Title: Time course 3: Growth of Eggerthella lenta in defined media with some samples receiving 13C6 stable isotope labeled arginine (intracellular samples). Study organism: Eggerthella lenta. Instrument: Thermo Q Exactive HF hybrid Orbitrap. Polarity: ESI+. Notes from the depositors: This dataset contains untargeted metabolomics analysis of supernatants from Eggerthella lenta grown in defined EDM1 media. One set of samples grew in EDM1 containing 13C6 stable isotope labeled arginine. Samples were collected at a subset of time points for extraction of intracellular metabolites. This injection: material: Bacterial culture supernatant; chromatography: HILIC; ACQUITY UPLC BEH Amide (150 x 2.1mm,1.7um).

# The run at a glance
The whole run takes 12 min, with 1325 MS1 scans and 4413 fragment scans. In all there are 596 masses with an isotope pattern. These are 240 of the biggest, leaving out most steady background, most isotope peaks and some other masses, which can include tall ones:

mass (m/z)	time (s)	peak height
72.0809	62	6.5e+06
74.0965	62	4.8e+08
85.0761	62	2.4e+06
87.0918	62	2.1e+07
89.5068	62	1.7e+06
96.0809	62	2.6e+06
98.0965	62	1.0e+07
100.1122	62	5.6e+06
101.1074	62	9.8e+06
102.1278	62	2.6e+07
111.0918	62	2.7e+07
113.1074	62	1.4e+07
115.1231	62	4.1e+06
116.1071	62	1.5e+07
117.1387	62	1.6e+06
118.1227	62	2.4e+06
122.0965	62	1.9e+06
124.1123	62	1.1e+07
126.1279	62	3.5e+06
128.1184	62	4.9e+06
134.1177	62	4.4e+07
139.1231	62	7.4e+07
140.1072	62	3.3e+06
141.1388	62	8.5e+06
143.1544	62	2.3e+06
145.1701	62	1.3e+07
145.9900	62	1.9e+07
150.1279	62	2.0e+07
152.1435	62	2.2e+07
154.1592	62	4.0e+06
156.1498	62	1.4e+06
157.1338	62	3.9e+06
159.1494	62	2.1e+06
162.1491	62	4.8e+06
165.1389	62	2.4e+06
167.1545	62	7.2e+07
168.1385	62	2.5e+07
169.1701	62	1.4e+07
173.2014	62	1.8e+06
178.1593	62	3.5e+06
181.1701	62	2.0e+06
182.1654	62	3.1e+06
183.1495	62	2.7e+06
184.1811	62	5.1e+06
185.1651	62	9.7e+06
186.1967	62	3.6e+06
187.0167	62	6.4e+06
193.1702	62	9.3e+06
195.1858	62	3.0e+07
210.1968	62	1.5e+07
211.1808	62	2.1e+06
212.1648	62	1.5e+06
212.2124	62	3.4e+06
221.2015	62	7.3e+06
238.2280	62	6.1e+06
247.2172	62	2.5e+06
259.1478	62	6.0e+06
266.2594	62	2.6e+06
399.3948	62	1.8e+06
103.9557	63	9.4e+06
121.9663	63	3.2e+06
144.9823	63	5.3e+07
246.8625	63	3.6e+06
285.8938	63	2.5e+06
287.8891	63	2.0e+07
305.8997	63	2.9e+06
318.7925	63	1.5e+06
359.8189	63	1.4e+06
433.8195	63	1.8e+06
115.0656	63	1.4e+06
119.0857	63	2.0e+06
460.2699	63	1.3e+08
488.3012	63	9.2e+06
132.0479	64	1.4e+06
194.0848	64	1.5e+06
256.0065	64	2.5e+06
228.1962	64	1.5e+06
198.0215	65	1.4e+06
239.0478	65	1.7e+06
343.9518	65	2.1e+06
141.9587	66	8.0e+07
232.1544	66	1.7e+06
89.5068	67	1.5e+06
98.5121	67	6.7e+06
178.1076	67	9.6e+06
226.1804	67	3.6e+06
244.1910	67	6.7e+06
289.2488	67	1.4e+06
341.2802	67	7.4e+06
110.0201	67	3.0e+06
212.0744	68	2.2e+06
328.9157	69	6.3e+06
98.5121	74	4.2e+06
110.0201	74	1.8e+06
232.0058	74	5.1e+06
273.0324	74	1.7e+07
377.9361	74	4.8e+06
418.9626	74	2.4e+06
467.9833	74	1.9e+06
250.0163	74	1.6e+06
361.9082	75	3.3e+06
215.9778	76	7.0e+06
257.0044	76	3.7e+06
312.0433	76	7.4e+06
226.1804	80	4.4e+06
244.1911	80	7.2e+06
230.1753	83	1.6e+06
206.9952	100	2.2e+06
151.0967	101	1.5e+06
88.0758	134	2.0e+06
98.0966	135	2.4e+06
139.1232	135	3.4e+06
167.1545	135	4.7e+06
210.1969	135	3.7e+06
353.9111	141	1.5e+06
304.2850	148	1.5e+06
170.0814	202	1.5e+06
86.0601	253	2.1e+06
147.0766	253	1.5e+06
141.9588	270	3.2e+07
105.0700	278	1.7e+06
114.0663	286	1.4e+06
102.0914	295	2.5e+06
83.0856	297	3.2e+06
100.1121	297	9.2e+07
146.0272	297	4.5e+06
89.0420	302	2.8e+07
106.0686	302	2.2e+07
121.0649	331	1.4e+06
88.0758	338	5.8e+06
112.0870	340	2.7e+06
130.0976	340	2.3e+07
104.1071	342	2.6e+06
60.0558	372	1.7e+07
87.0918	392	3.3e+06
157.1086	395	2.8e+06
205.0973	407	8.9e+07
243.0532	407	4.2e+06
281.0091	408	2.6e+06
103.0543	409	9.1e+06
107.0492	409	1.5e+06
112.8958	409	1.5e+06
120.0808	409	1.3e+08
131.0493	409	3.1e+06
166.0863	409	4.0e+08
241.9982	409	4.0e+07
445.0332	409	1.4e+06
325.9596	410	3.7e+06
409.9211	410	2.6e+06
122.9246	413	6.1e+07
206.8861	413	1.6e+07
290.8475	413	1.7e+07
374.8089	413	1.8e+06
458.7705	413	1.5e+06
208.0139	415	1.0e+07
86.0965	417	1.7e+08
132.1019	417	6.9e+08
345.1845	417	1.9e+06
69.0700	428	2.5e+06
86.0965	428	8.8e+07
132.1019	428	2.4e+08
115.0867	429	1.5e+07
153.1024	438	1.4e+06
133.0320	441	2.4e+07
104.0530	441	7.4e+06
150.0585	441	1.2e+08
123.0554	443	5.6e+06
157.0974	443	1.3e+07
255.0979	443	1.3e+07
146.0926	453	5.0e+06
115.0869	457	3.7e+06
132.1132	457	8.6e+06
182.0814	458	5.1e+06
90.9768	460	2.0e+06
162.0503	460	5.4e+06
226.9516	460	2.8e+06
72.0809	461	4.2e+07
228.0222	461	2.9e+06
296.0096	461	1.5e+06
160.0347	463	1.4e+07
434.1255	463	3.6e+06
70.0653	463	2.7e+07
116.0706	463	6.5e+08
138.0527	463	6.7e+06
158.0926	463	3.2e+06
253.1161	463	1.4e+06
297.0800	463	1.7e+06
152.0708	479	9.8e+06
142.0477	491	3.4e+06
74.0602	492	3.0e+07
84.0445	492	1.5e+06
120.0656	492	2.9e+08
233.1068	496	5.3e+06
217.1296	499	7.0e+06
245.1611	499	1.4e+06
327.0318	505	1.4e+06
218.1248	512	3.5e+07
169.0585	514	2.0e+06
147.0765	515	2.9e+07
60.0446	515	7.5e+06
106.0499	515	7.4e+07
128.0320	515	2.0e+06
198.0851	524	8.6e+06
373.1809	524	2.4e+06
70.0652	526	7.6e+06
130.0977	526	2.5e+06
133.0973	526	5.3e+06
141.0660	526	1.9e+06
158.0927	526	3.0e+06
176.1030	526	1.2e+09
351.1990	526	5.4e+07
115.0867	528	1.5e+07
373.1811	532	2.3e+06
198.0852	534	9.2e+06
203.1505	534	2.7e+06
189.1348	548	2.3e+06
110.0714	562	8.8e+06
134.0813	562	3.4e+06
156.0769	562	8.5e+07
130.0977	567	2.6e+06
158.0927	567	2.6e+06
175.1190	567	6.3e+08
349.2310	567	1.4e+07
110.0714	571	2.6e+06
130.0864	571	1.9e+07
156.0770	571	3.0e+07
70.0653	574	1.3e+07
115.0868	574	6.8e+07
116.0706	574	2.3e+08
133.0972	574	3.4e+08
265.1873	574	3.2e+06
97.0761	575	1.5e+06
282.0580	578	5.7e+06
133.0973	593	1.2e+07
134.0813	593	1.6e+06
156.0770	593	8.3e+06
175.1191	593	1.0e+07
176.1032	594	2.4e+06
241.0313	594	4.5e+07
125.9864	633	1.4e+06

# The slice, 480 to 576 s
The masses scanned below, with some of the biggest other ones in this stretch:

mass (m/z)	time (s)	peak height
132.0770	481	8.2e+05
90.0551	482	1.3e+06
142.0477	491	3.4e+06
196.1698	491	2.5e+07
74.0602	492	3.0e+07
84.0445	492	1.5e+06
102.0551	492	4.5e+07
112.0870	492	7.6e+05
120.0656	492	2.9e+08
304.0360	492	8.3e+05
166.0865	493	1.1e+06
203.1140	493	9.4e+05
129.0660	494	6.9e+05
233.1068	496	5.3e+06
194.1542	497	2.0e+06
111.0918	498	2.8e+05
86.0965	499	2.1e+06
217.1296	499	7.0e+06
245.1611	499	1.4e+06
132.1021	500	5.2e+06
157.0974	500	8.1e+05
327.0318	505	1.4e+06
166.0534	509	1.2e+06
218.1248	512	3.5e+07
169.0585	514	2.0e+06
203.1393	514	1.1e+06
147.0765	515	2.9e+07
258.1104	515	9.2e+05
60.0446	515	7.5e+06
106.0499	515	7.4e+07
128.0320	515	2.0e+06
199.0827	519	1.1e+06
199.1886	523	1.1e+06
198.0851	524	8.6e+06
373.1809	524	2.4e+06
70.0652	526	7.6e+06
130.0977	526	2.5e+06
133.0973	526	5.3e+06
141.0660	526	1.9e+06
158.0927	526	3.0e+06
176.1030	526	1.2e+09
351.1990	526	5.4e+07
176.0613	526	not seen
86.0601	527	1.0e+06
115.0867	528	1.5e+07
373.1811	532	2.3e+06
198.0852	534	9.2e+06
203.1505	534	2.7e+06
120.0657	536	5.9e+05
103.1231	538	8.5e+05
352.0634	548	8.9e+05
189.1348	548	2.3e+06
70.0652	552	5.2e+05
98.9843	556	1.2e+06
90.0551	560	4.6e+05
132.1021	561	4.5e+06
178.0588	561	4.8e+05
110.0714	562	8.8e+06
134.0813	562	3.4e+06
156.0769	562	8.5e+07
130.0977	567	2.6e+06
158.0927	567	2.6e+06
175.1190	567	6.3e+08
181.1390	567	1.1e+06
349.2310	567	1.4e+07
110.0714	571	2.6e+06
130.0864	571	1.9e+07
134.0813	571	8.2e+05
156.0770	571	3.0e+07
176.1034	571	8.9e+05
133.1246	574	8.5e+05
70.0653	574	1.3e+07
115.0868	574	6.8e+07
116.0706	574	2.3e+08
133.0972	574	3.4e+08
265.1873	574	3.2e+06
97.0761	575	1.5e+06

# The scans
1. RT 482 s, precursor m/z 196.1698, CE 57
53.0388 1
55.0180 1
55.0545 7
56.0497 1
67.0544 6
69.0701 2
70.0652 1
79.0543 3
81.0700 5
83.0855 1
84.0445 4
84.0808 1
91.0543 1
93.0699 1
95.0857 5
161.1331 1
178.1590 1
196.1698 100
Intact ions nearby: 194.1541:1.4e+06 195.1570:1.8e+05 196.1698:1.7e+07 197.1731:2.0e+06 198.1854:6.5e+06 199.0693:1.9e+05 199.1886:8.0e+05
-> Ion C12H22NO+, likely [M+H]+ of C12H21NO; structure open.
Fragment ions: 196.1698 = C12H22NO+ precursor; 178.1590 = C12H20N+ (H2O lost); 161.1331 = C12H17+ (H2O + NH3 lost); 95.0857 = C7H11+ (C5H11NO lost); 93.0699 = C7H9+ (C5H13NO lost); 91.0543 = C7H7+; 84.0808 = C5H10N+ (C7H12O lost); 84.0445 = C4H6NO+ (C8H16 lost); 83.0855 = C6H11+ (C6H11NO lost); 81.0700 = C6H9+ (C6H13NO lost); 79.0543 = C6H7+ (C6H15NO lost); 70.0652 = C4H8N+ (C8H14O lost); 69.0701 = C5H9+ (C7H13NO lost); 67.0544 = C5H7+ (C7H15NO lost); 56.0497 = C3H6N+ (C9H16O lost); 55.0545 = C4H7+ (C8H15NO lost); 55.0180 = C3H3O+ (C9H19N lost); 53.0388 = C4H5+ (C8H17NO lost)
Chance of each structure for C12H21NO [M+H]+: 0.16 5-[(E)-oct-1-enyl]pyrrolidin-2-one, CCCCCCC=CC1CCC(=O)N1; 0.84 none of these

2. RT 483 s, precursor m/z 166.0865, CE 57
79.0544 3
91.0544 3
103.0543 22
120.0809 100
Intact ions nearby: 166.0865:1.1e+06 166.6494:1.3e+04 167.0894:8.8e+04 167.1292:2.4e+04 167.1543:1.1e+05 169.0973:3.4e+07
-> [M+H]+ of Phenylalanine (C9H11NO2); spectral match. NC(Cc1ccccc1)C(=O)O. Belongs to Organic acids and derivatives > Carboxylic acids and derivatives.
Fragment ions: 120.0809 = C8H10N+ (CH2O2 lost); 103.0543 = C8H7+ (CH5NO2 lost); 91.0544 = C7H7+ (C2H5NO2 lost); 79.0544 = C6H7+ (C3H5NO2 lost)

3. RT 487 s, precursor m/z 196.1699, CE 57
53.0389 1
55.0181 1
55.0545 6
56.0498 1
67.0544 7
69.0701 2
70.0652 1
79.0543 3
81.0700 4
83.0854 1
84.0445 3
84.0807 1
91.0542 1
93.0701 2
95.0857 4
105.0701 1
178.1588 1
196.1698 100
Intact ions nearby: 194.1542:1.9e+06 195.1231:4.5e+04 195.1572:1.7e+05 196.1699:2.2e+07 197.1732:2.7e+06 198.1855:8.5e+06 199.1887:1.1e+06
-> The ion is C12H22NO+.
Fragment ions: 196.1698 = C12H22NO+ precursor; 178.1588 = C12H20N+ (H2O lost); 105.0701 = C8H9+; 95.0857 = C7H11+ (C5H11NO lost); 93.0701 = C7H9+ (C5H13NO lost); 91.0542 = C7H7+; 84.0807 = C5H10N+ (C7H12O lost); 84.0445 = C4H6NO+ (C8H16 lost); 83.0854 = C6H11+ (C6H11NO lost); 81.0700 = C6H9+ (C6H13NO lost); 79.0543 = C6H7+ (C6H15NO lost); 70.0652 = C4H8N+ (C8H14O lost); 69.0701 = C5H9+ (C7H13NO lost); 67.0544 = C5H7+ (C7H15NO lost); 56.0498 = C3H6N+ (C9H16O lost); 55.0545 = C4H7+ (C8H15NO lost); 55.0181 = C3H3O+ (C9H19N lost); 53.0389 = C4H5+ (C8H17NO lost)

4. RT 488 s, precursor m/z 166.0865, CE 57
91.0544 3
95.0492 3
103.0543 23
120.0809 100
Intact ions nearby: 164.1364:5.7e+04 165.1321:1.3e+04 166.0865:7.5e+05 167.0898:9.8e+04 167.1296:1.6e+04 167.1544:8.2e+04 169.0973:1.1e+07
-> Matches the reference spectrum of Phenylalanine. Formula C9H11NO2, ion [M+H]+, structure OC(=O)C(N)Cc1ccccc1. Class: Organic acids and derivatives / Carboxylic acids and derivatives.
Fragment ions: 120.0809 = C8H10N+ (CH2O2 lost); 103.0543 = C8H7+ (CH5NO2 lost); 91.0544 = C7H7+ (C2H5NO2 lost)

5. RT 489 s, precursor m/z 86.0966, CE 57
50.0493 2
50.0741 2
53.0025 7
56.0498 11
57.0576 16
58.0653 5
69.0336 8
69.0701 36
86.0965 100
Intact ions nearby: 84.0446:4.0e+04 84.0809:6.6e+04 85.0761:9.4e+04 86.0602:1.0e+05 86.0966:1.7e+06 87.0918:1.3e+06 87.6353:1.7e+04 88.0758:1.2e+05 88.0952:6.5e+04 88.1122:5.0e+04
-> The ion is C5H12N+. May be an in-source fragment.
Fragment ions: 86.0965 = C5H12N+ precursor; 69.0701 = C5H9+ (NH3 lost); 58.0653 = C3H8N+ (C2H4 lost); 56.0498 = C3H6N+ (C2H6 lost)

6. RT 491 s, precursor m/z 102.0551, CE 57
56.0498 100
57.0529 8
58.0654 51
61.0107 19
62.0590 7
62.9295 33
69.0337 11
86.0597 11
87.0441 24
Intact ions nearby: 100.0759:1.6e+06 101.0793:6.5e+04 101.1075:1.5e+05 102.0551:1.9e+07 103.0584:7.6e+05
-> The ion is C4H8NO2+.
Fragment ions: 58.0654 = C3H8N+ (CO2 lost); 56.0498 = C3H6N+ (CH2O2 lost)

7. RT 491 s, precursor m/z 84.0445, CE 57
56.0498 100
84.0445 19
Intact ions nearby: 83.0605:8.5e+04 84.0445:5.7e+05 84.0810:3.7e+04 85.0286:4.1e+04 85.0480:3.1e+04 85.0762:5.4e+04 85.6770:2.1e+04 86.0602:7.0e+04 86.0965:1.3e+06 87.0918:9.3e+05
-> Ion C4H6NO+, likely [M+H]+ of C4H5NO; structure open.
Fragment ions: 84.0445 = C4H6NO+ precursor; 56.0498 = C3H6N+ (CO lost)

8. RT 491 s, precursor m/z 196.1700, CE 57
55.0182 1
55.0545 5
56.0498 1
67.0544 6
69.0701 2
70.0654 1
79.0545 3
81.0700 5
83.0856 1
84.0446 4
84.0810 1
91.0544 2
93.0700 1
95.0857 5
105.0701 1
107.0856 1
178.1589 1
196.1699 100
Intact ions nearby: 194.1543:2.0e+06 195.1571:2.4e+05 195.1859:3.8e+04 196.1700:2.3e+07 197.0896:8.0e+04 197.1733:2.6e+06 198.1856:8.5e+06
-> Ion C12H22NO+, likely [M+H]+ of C12H21NO; structure open.
Fragment ions: 196.1699 = C12H22NO+ precursor; 178.1589 = C12H20N+ (H2O lost); 107.0856 = C8H11+ (C4H11NO lost); 105.0701 = C8H9+; 95.0857 = C7H11+ (C5H11NO lost); 93.0700 = C7H9+ (C5H13NO lost); 91.0544 = C7H7+; 84.0810 = C5H10N+ (C7H12O lost); 84.0446 = C4H6NO+ (C8H16 lost); 83.0856 = C6H11+ (C6H11NO lost); 81.0700 = C6H9+ (C6H13NO lost); 79.0545 = C6H7+ (C6H15NO lost); 70.0654 = C4H8N+ (C8H14O lost); 69.0701 = C5H9+ (C7H13NO lost); 67.0544 = C5H7+ (C7H15NO lost); 56.0498 = C3H6N+ (C9H16O lost); 55.0545 = C4H7+ (C8H15NO lost); 55.0182 = C3H3O+ (C9H19N lost)
Chance of each structure for C12H21NO [M+H]+: 0.16 5-[(E)-oct-1-enyl]pyrrolidin-2-one, CCCCCCC=CC1CCC(=O)N1; 0.84 none of these

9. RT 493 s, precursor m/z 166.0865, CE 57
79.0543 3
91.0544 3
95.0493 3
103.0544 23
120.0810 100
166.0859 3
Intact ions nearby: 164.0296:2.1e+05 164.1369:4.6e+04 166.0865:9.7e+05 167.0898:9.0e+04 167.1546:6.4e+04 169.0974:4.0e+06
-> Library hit: Phenylalanine; C9H11NO2; [M+H]+; NC(Cc1ccccc1)C(=O)O. Class: Carboxylic acids and derivatives.
Fragment ions: 166.0859 = C9H12NO2+ precursor; 120.0810 = C8H10N+ (CH2O2 lost); 103.0544 = C8H7+ (CH5NO2 lost); 91.0544 = C7H7+ (C2H5NO2 lost); 79.0543 = C6H7+ (C3H5NO2 lost)

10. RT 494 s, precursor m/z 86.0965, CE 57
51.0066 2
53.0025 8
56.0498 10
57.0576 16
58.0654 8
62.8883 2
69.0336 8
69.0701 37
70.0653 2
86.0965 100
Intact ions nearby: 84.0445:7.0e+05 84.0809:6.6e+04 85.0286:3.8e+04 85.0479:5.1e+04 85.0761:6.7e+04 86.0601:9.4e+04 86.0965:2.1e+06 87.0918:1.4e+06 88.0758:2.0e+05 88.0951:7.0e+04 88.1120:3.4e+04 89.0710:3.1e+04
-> The ion is C5H12N+.
Fragment ions: 86.0965 = C5H12N+ precursor; 70.0653 = C4H8N+ (CH4 lost); 69.0701 = C5H9+ (NH3 lost); 58.0654 = C3H8N+ (C2H4 lost); 56.0498 = C3H6N+ (C2H6 lost)

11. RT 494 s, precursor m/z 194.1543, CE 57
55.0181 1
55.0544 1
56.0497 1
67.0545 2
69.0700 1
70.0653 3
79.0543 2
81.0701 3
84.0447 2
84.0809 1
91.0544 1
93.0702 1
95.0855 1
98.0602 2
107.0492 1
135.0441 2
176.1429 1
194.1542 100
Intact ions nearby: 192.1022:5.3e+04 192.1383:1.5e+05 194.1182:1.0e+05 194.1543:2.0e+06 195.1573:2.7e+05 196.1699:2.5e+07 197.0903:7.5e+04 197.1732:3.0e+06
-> Ion C12H20NO+, likely [M+H]+ of C12H19NO; structure open.
Fragment ions: 194.1542 = C12H20NO+ precursor; 176.1429 = C12H18N+ (H2O lost); 107.0492 = C7H7O+ (C5H13N lost); 98.0602 = C5H8NO+ (C7H12 lost); 95.0855 = C7H11+ (C5H9NO lost); 93.0702 = C7H9+ (C5H11NO lost); 91.0544 = C7H7+ (C5H13NO lost); 84.0809 = C5H10N+ (C7H10O lost); 84.0447 = C4H6NO+ (C8H14 lost); 81.0701 = C6H9+ (C6H11NO lost); 79.0543 = C6H7+ (C6H13NO lost); 70.0653 = C4H8N+ (C8H12O lost); 69.0700 = C5H9+ (C7H11NO lost); 67.0545 = C5H7+ (C7H13NO lost); 56.0497 = C3H6N+ (C9H14O lost); 55.0544 = C4H7+ (C8H13NO lost); 55.0181 = C3H3O+ (C9H17N lost)
Chance of each structure for C12H19NO [M+H]+: 0.15 1-azatricyclo[7.3.1.05,13]tridecan-2-one, O=C1CCC2CCCC3CCCN1C32; 0.06 4-methyl-9-azatricyclo[7.3.0.03,5]dodecan-8-one, CC1C2CCC(=O)N3CCCC3CC12; 0.05 C=CCC1CCCC(=O)N2CCCC12; 0.74 none of these

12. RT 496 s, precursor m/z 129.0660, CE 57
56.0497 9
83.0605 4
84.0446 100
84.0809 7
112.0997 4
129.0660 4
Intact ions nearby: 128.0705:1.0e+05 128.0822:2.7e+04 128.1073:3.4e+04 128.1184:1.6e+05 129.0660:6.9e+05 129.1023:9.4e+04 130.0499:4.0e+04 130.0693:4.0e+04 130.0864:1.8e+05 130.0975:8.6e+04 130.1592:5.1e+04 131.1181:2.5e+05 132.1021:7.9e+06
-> [M+H-H2O]+ of C5H10N2O3, probably Glutamine, NC(=O)CCC(N)C(=O)O. Likely class: Carboxylic acids and derivatives.
Fragment ions: 129.0660 = C5H9N2O2+ precursor; 84.0446 = C4H6NO+ (CH3NO lost); 56.0497 = C3H6N+ (C2H3NO2 lost)
Chance of each structure for C5H10N2O3 [M+H-H2O]+: 0.87 Glutamine, NC(=O)CCC(N)C(=O)O; 0.13 none of these

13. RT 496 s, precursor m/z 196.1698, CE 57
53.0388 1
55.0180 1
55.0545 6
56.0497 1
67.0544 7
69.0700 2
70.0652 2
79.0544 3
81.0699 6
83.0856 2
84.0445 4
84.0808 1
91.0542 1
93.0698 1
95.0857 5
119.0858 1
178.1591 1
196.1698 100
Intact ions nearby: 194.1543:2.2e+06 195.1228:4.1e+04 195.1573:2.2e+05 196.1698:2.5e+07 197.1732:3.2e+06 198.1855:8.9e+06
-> Ion C12H22NO+, likely [M+H]+ of C12H21NO; structure open.
Fragment ions: 196.1698 = C12H22NO+ precursor; 178.1591 = C12H20N+ (H2O lost); 119.0858 = C9H11+; 95.0857 = C7H11+ (C5H11NO lost); 93.0698 = C7H9+ (C5H13NO lost); 91.0542 = C7H7+; 84.0808 = C5H10N+ (C7H12O lost); 84.0445 = C4H6NO+ (C8H16 lost); 83.0856 = C6H11+ (C6H11NO lost); 81.0699 = C6H9+ (C6H13NO lost); 79.0544 = C6H7+ (C6H15NO lost); 70.0652 = C4H8N+ (C8H14O lost); 69.0700 = C5H9+ (C7H13NO lost); 67.0544 = C5H7+ (C7H15NO lost); 56.0497 = C3H6N+ (C9H16O lost); 55.0545 = C4H7+ (C8H15NO lost); 55.0180 = C3H3O+ (C9H19N lost); 53.0388 = C4H5+ (C8H17NO lost)
Chance of each structure for C12H21NO [M+H]+: 0.16 5-[(E)-oct-1-enyl]pyrrolidin-2-one, CCCCCCC=CC1CCC(=O)N1; 0.84 none of these

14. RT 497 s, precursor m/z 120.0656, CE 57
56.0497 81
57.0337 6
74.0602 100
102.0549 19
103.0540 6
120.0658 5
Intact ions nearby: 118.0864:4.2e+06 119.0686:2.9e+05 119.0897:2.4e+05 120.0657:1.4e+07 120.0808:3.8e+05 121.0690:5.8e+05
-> Ion C4H10NO3+, likely [M+H]+ of C4H9NO3; structure open. Likely class: Carboxylic acids and derivatives.
Fragment ions: 120.0658 = C4H10NO3+ precursor; 102.0549 = C4H8NO2+ (H2O lost); 74.0602 = C3H8NO+ (CH2O2 lost); 57.0337 = C3H5O+ (CH5NO2 lost); 56.0497 = C3H6N+ (CH2O2 + H2O lost)
Chance of each structure for C4H9NO3 [M+H]+: 0.16 threonine, CC(O)C(N)C(=O)O; 0.84 none of these

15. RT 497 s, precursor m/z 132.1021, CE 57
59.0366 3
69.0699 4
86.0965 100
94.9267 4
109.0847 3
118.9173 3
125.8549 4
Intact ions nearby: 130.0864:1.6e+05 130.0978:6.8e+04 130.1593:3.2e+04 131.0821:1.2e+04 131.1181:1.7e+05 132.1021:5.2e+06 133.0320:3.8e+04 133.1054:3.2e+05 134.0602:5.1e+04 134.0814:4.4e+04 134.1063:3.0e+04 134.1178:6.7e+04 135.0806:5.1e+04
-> Ion C6H14NO2+, likely [M+H]+ of C6H13NO2; structure open. Likely class: Carboxylic acids and derivatives.
Fragment ions: 86.0965 = C5H12N+ (CH2O2 lost)

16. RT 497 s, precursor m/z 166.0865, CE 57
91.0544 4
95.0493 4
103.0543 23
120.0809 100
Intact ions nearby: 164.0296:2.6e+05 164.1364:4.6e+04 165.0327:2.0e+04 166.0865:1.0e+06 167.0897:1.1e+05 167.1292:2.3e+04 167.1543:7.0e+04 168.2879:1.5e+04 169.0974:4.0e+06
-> Putatively Phenylalanine (C9H11NO2, [M+H]+): NC(Cc1ccccc1)C(=O)O No standard was run, so an isomer is possible. Compound class: Carboxylic acids and derivatives.
Fragment ions: 120.0809 = C8H10N+ (CH2O2 lost); 103.0543 = C8H7+ (CH5NO2 lost); 91.0544 = C7H7+ (C2H5NO2 lost)

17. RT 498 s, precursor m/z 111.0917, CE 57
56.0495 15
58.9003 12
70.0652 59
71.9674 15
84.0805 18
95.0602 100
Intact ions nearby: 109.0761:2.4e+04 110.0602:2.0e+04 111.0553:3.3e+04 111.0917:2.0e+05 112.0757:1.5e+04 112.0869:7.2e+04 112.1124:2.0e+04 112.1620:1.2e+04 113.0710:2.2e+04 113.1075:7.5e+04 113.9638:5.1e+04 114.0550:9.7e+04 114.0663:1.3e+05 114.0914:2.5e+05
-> The ion is C6H11N2+.
Fragment ions: 95.0602 = C5H7N2+ (CH4 lost); 84.0805 = C5H10N+ (HCN lost); 70.0652 = C4H8N+ (C2H3N lost); 56.0495 = C3H6N+ (C3H5N lost)

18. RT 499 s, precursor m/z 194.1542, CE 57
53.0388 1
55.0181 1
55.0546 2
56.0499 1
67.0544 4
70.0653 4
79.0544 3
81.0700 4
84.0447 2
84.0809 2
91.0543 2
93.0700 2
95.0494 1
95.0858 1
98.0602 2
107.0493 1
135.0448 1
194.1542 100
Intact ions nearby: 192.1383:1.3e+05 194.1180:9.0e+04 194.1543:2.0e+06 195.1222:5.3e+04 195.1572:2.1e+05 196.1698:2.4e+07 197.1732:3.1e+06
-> Ion C12H20NO+, likely [M+H]+ of C12H19NO; structure open.
Fragment ions: 194.1542 = C12H20NO+ precursor; 107.0493 = C7H7O+ (C5H13N lost); 98.0602 = C5H8NO+ (C7H12 lost); 95.0858 = C7H11+ (C5H9NO lost); 95.0494 = C6H7O+ (C6H13N lost); 93.0700 = C7H9+ (C5H11NO lost); 91.0543 = C7H7+ (C5H13NO lost); 84.0809 = C5H10N+ (C7H10O lost); 84.0447 = C4H6NO+ (C8H14 lost); 81.0700 = C6H9+ (C6H11NO lost); 79.0544 = C6H7+ (C6H13NO lost); 70.0653 = C4H8N+ (C8H12O lost); 67.0544 = C5H7+ (C7H13NO lost); 56.0499 = C3H6N+ (C9H14O lost); 55.0546 = C4H7+ (C8H13NO lost); 55.0181 = C3H3O+ (C9H17N lost); 53.0388 = C4H5+ (C8H15NO lost)
Chance of each structure for C12H19NO [M+H]+: 0.15 1-azatricyclo[7.3.1.05,13]tridecan-2-one, O=C1CCC2CCCC3CCCN1C32; 0.06 4-methyl-9-azatricyclo[7.3.0.03,5]dodecan-8-one, CC1C2CCC(=O)N3CCCC3CC12; 0.05 C=CCC1CCCC(=O)N2CCCC12; 0.74 none of these

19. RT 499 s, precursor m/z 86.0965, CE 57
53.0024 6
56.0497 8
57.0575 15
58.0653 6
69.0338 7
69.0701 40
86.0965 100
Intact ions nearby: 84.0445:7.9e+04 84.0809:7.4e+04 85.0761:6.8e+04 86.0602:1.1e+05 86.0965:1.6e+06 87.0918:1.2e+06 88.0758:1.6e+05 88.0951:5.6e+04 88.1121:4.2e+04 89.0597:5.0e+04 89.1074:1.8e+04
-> The ion is C5H12N+.
Fragment ions: 86.0965 = C5H12N+ precursor; 69.0701 = C5H9+ (NH3 lost); 58.0653 = C3H8N+ (C2H4 lost); 56.0497 = C3H6N+ (C2H6 lost)

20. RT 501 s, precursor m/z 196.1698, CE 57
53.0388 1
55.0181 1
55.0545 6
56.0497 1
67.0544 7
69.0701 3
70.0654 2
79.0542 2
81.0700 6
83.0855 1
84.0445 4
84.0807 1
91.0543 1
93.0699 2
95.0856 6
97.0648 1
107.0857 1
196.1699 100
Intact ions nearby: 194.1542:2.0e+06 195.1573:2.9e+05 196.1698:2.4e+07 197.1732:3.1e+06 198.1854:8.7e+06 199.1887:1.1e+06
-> Ion C12H22NO+, likely [M+H]+ of C12H21NO; structure open.
Fragment ions: 196.1699 = C12H22NO+ precursor; 107.0857 = C8H11+ (C4H11NO lost); 97.0648 = C6H9O+ (C6H13N lost); 95.0856 = C7H11+ (C5H11NO lost); 93.0699 = C7H9+ (C5H13NO lost); 91.0543 = C7H7+; 84.0807 = C5H10N+ (C7H12O lost); 84.0445 = C4H6NO+ (C8H16 lost); 83.0855 = C6H11+ (C6H11NO lost); 81.0700 = C6H9+ (C6H13NO lost); 79.0542 = C6H7+ (C6H15NO lost); 70.0654 = C4H8N+ (C8H14O lost); 69.0701 = C5H9+ (C7H13NO lost); 67.0544 = C5H7+ (C7H15NO lost); 56.0497 = C3H6N+ (C9H16O lost); 55.0545 = C4H7+ (C8H15NO lost); 55.0181 = C3H3O+ (C9H19N lost); 53.0388 = C4H5+ (C8H17NO lost)
Chance of each structure for C12H21NO [M+H]+: 0.16 5-[(E)-oct-1-enyl]pyrrolidin-2-one, CCCCCCC=CC1CCC(=O)N1; 0.84 none of these

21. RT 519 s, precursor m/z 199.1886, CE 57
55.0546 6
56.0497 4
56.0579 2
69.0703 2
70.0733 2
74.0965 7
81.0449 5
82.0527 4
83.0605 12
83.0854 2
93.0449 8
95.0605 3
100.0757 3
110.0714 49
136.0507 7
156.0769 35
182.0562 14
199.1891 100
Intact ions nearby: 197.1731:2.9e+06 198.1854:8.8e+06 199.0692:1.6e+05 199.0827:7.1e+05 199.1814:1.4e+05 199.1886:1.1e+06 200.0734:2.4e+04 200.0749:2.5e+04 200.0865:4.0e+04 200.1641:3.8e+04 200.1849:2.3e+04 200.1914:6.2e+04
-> Tentative composition C12H24NO+. What was isolated is the M+1 isotope of that ion.

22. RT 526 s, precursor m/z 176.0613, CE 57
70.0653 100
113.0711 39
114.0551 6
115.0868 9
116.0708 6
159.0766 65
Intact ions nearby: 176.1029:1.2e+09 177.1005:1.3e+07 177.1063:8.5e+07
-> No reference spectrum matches. Formula: undetermined. Low-mass fragments fit 116.0708 C5H10NO2+, 115.0868 C5H11N2O+, 114.0551 C5H8NO2+, 113.0711 C5H9N2O+. The spectrum may be mixed.

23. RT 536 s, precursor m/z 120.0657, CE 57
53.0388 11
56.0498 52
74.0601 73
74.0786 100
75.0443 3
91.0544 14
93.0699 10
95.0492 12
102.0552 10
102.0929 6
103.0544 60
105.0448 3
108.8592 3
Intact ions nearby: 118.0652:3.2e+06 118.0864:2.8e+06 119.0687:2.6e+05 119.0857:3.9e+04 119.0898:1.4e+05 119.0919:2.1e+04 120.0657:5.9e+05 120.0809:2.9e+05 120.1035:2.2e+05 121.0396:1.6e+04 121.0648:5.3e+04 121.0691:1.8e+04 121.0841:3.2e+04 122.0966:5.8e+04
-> The ion is C4H10NO3+.

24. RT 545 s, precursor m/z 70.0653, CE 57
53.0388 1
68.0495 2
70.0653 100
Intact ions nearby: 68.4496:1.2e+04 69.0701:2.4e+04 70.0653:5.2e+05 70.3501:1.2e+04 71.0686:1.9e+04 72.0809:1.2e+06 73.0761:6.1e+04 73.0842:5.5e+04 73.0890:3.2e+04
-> The ion is C4H8N+. May be an in-source fragment.

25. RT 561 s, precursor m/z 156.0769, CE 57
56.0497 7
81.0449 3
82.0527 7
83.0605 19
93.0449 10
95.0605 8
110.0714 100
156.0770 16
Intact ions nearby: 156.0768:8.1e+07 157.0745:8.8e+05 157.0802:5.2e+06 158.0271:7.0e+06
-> C6H9N3O2, seen as [M+H]+. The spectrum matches histidine, NC(Cc1cnc[nH]1)C(=O)O (MSI level 2). Isomers are not excluded. Class: Organic acids and derivatives / Carboxylic acids and derivatives.
Fragment ions: 156.0770 = C6H10N3O2+ precursor; 110.0714 = C5H8N3+ histidine immonium; 95.0605 = C5H7N2+ (CH3NO2 lost); 93.0449 = C5H5N2+ (CH5NO2 lost); 83.0605 = C4H7N2+ from *Cc1cnc[nH]1; 81.0449 = C4H5N2+ from *Cc1cnc[nH]1; 56.0497 = C3H6N+ (C3H4N2O2 lost)

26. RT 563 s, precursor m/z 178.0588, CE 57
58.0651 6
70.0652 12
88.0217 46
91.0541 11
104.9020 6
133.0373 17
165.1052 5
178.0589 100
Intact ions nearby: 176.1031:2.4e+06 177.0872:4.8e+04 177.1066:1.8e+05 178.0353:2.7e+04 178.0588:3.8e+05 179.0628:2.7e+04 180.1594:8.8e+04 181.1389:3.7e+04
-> Comes out with scan 25, and the two masses fit one molecule, C6H9N3O2, as [M+H]+ there and [M+Na]+ here. So this ion is probably C6H9N3NaO2+.

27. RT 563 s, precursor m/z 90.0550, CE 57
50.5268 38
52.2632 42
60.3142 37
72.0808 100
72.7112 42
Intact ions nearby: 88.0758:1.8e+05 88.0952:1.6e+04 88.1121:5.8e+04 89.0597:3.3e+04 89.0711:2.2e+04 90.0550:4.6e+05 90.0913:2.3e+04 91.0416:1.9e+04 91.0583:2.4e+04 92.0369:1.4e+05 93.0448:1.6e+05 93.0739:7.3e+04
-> The ion is C3H8NO2+. A better scan would help confirm this. Much of the strong signal is not assigned to this ion.

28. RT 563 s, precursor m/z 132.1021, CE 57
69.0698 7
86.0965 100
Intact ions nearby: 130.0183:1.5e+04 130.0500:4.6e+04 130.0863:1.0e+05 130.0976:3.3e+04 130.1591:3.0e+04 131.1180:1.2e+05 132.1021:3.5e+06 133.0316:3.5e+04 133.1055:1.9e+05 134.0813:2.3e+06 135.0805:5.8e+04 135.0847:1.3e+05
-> Ion C6H14NO2+, likely [M+H]+ of C6H13NO2; structure open. Likely class: Carboxylic acids and derivatives.
Fragment ions: 86.0965 = C5H12N+ (CH2O2 lost); 69.0698 = C5H9+ (CH5NO2 lost)
Chance of each structure for C6H13NO2 [M+H]+: 0.32 Leucine, CC(C)CC(N)C(=O)O; 0.11 Isoleucine, CCC(C)C(N)C(=O)O; 0.04 Norleucine, CCCCC(N)C(=O)O; 0.53 none of these

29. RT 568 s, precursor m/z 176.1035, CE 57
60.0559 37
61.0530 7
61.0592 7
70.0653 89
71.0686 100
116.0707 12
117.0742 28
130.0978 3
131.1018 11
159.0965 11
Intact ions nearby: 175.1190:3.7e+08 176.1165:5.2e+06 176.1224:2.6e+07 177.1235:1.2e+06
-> Ion C6H14N3O3+, likely [M+H]+ of C6H13N3O3; structure open. The spectrum may be mixed.

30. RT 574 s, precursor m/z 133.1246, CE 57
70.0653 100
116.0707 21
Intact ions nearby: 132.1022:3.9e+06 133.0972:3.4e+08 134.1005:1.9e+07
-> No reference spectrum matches. Formula: undetermined. The spectrum may be mixed.

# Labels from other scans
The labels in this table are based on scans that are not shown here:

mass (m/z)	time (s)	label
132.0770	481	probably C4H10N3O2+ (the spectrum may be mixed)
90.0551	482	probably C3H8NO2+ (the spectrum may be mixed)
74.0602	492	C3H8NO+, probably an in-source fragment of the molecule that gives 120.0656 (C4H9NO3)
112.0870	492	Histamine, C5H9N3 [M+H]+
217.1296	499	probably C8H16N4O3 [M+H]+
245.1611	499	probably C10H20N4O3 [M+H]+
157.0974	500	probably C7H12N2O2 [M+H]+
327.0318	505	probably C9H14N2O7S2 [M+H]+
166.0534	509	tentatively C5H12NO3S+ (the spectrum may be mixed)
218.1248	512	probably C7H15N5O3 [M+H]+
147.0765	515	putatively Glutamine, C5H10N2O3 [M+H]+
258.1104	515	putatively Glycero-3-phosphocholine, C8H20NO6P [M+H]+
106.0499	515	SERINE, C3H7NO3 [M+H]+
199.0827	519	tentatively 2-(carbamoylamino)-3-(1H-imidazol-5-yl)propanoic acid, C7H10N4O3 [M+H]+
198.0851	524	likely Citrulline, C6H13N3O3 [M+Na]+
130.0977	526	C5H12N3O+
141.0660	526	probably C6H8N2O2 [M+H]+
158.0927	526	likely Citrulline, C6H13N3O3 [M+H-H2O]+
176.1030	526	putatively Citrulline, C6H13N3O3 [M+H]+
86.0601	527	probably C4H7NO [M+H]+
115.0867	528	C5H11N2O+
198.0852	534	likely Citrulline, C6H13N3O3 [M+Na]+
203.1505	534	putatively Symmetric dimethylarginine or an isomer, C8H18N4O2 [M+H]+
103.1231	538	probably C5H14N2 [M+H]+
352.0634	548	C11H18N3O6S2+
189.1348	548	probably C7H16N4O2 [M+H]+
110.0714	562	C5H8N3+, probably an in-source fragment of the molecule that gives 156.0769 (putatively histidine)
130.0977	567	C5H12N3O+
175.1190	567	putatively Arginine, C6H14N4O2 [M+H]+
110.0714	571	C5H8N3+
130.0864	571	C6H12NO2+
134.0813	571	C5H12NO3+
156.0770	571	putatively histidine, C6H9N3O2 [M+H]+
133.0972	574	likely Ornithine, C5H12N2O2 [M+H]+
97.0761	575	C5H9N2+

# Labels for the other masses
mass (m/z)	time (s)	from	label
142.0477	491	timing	probably [M+Na]+ of the molecule that gives 120.0656 (C4H9NO3)
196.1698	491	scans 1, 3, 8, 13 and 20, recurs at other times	probably C12H21NO [M+H]+ (perhaps background, or a peak's tail)
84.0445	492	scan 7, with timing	probably [M+H-2H2O]+ of the molecule that gives 120.0656 (C4H9NO3)
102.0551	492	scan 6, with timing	C4H8NO2+, probably an in-source fragment of the molecule that gives 120.0656 (C4H9NO3)
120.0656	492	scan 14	probably C4H9NO3 [M+H]+
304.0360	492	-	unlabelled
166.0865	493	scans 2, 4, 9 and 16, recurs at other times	putatively Phenylalanine, C9H11NO2 [M+H]+ (perhaps background, or a peak's tail)
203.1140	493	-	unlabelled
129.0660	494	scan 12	likely Glutamine, C5H10N2O3 [M+H-H2O]+
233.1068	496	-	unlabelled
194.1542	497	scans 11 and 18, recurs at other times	probably C12H19NO [M+H]+ (perhaps background, or a peak's tail)
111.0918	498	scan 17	C6H11N2+
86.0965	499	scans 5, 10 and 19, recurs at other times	C5H12N+ (perhaps background, or a peak's tail)
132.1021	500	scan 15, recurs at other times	probably C6H13NO2 [M+H]+ (perhaps background, or a peak's tail)
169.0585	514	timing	probably [M+Na]+ of the molecule that gives 147.0765 (putatively Glutamine)
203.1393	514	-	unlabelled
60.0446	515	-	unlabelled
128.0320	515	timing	probably [M+Na]+ of the molecule that gives 106.0499 (SERINE)
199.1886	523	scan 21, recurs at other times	perhaps an isotope peak of C12H24NO+ (perhaps background, or a peak's tail)
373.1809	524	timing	probably [2M+Na]+ of the molecule that gives 198.0851 (likely Citrulline)
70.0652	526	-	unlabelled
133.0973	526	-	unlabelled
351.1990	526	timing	probably [2M+H]+ of the molecule that gives 176.1030 (putatively Citrulline)
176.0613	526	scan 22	unlabelled
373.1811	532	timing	probably [2M+Na]+ of the molecule that gives 198.0852 (likely Citrulline)
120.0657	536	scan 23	probably C4H10NO3+
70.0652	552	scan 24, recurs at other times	probably C4H8N+ (perhaps background, or a peak's tail)
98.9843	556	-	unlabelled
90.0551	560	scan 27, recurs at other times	probably C3H8NO2+ (the spectrum may be mixed) (perhaps background, or a peak's tail)
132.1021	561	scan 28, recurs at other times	probably C6H13NO2 [M+H]+ (perhaps background, or a peak's tail)
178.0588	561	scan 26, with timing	probably [M+Na]+ of the molecule that gives 156.0769 (putatively histidine)
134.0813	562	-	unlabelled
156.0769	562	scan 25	putatively histidine, C6H9N3O2 [M+H]+
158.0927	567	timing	probably [M+H-NH3]+ of the molecule that gives 175.1190 (putatively Arginine)
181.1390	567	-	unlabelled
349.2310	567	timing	probably [2M+H]+ of the molecule that gives 175.1190 (putatively Arginine)
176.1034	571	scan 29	probably C6H13N3O3 [M+H]+ (the spectrum may be mixed)
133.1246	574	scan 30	unlabelled
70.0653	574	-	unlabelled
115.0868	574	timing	probably [M+H-H2O]+ of the molecule that gives 133.0972 (likely Ornithine)
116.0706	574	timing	probably [M+H-NH3]+ of the molecule that gives 133.0972 (likely Ornithine)
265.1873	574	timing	probably [2M+H]+ of the molecule that gives 133.0972 (likely Ornithine)

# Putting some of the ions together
- At 492 s, 5 masses probably come from one molecule, C4H9NO3: 120.0656 [M+H]+, 142.0477 [M+Na]+, 84.0445 [M+H-2H2O]+, 74.0602 fragment and 102.0551 fragment.
- At 515 s, 2 masses probably come from one molecule, putatively Glutamine (C5H10N2O3): 147.0765 [M+H]+ and 169.0585 [M+Na]+.
- At 515 s, 2 masses probably come from one molecule, SERINE (C3H7NO3): 106.0499 [M+H]+ and 128.0320 [M+Na]+.
- At 524 s, 2 masses probably come from one molecule, likely Citrulline (C6H13N3O3): 198.0851 [M+Na]+ and 373.1809 [2M+Na]+.
- At 526 s, 2 masses probably come from one molecule, putatively Citrulline (C6H13N3O3): 176.1030 [M+H]+ and 351.1990 [2M+H]+.
- At 534 s, 2 masses probably come from one molecule, likely Citrulline (C6H13N3O3): 198.0852 [M+Na]+ and 373.1811 [2M+Na]+.
- At 562 s, 3 masses probably come from one molecule, putatively histidine (C6H9N3O2): 156.0769 [M+H]+, 178.0588 [M+Na]+ and 110.0714 fragment.
- At 567 s, 3 masses probably come from one molecule, putatively Arginine (C6H14N4O2): 175.1190 [M+H]+, 349.2310 [2M+H]+ and 158.0927 [M+H-NH3]+.
- At 574 s, 4 masses probably come from one molecule, likely Ornithine (C5H12N2O2): 133.0972 [M+H]+, 115.0868 [M+H-H2O]+, 265.1873 [2M+H]+ and 116.0706 [M+H-NH3]+.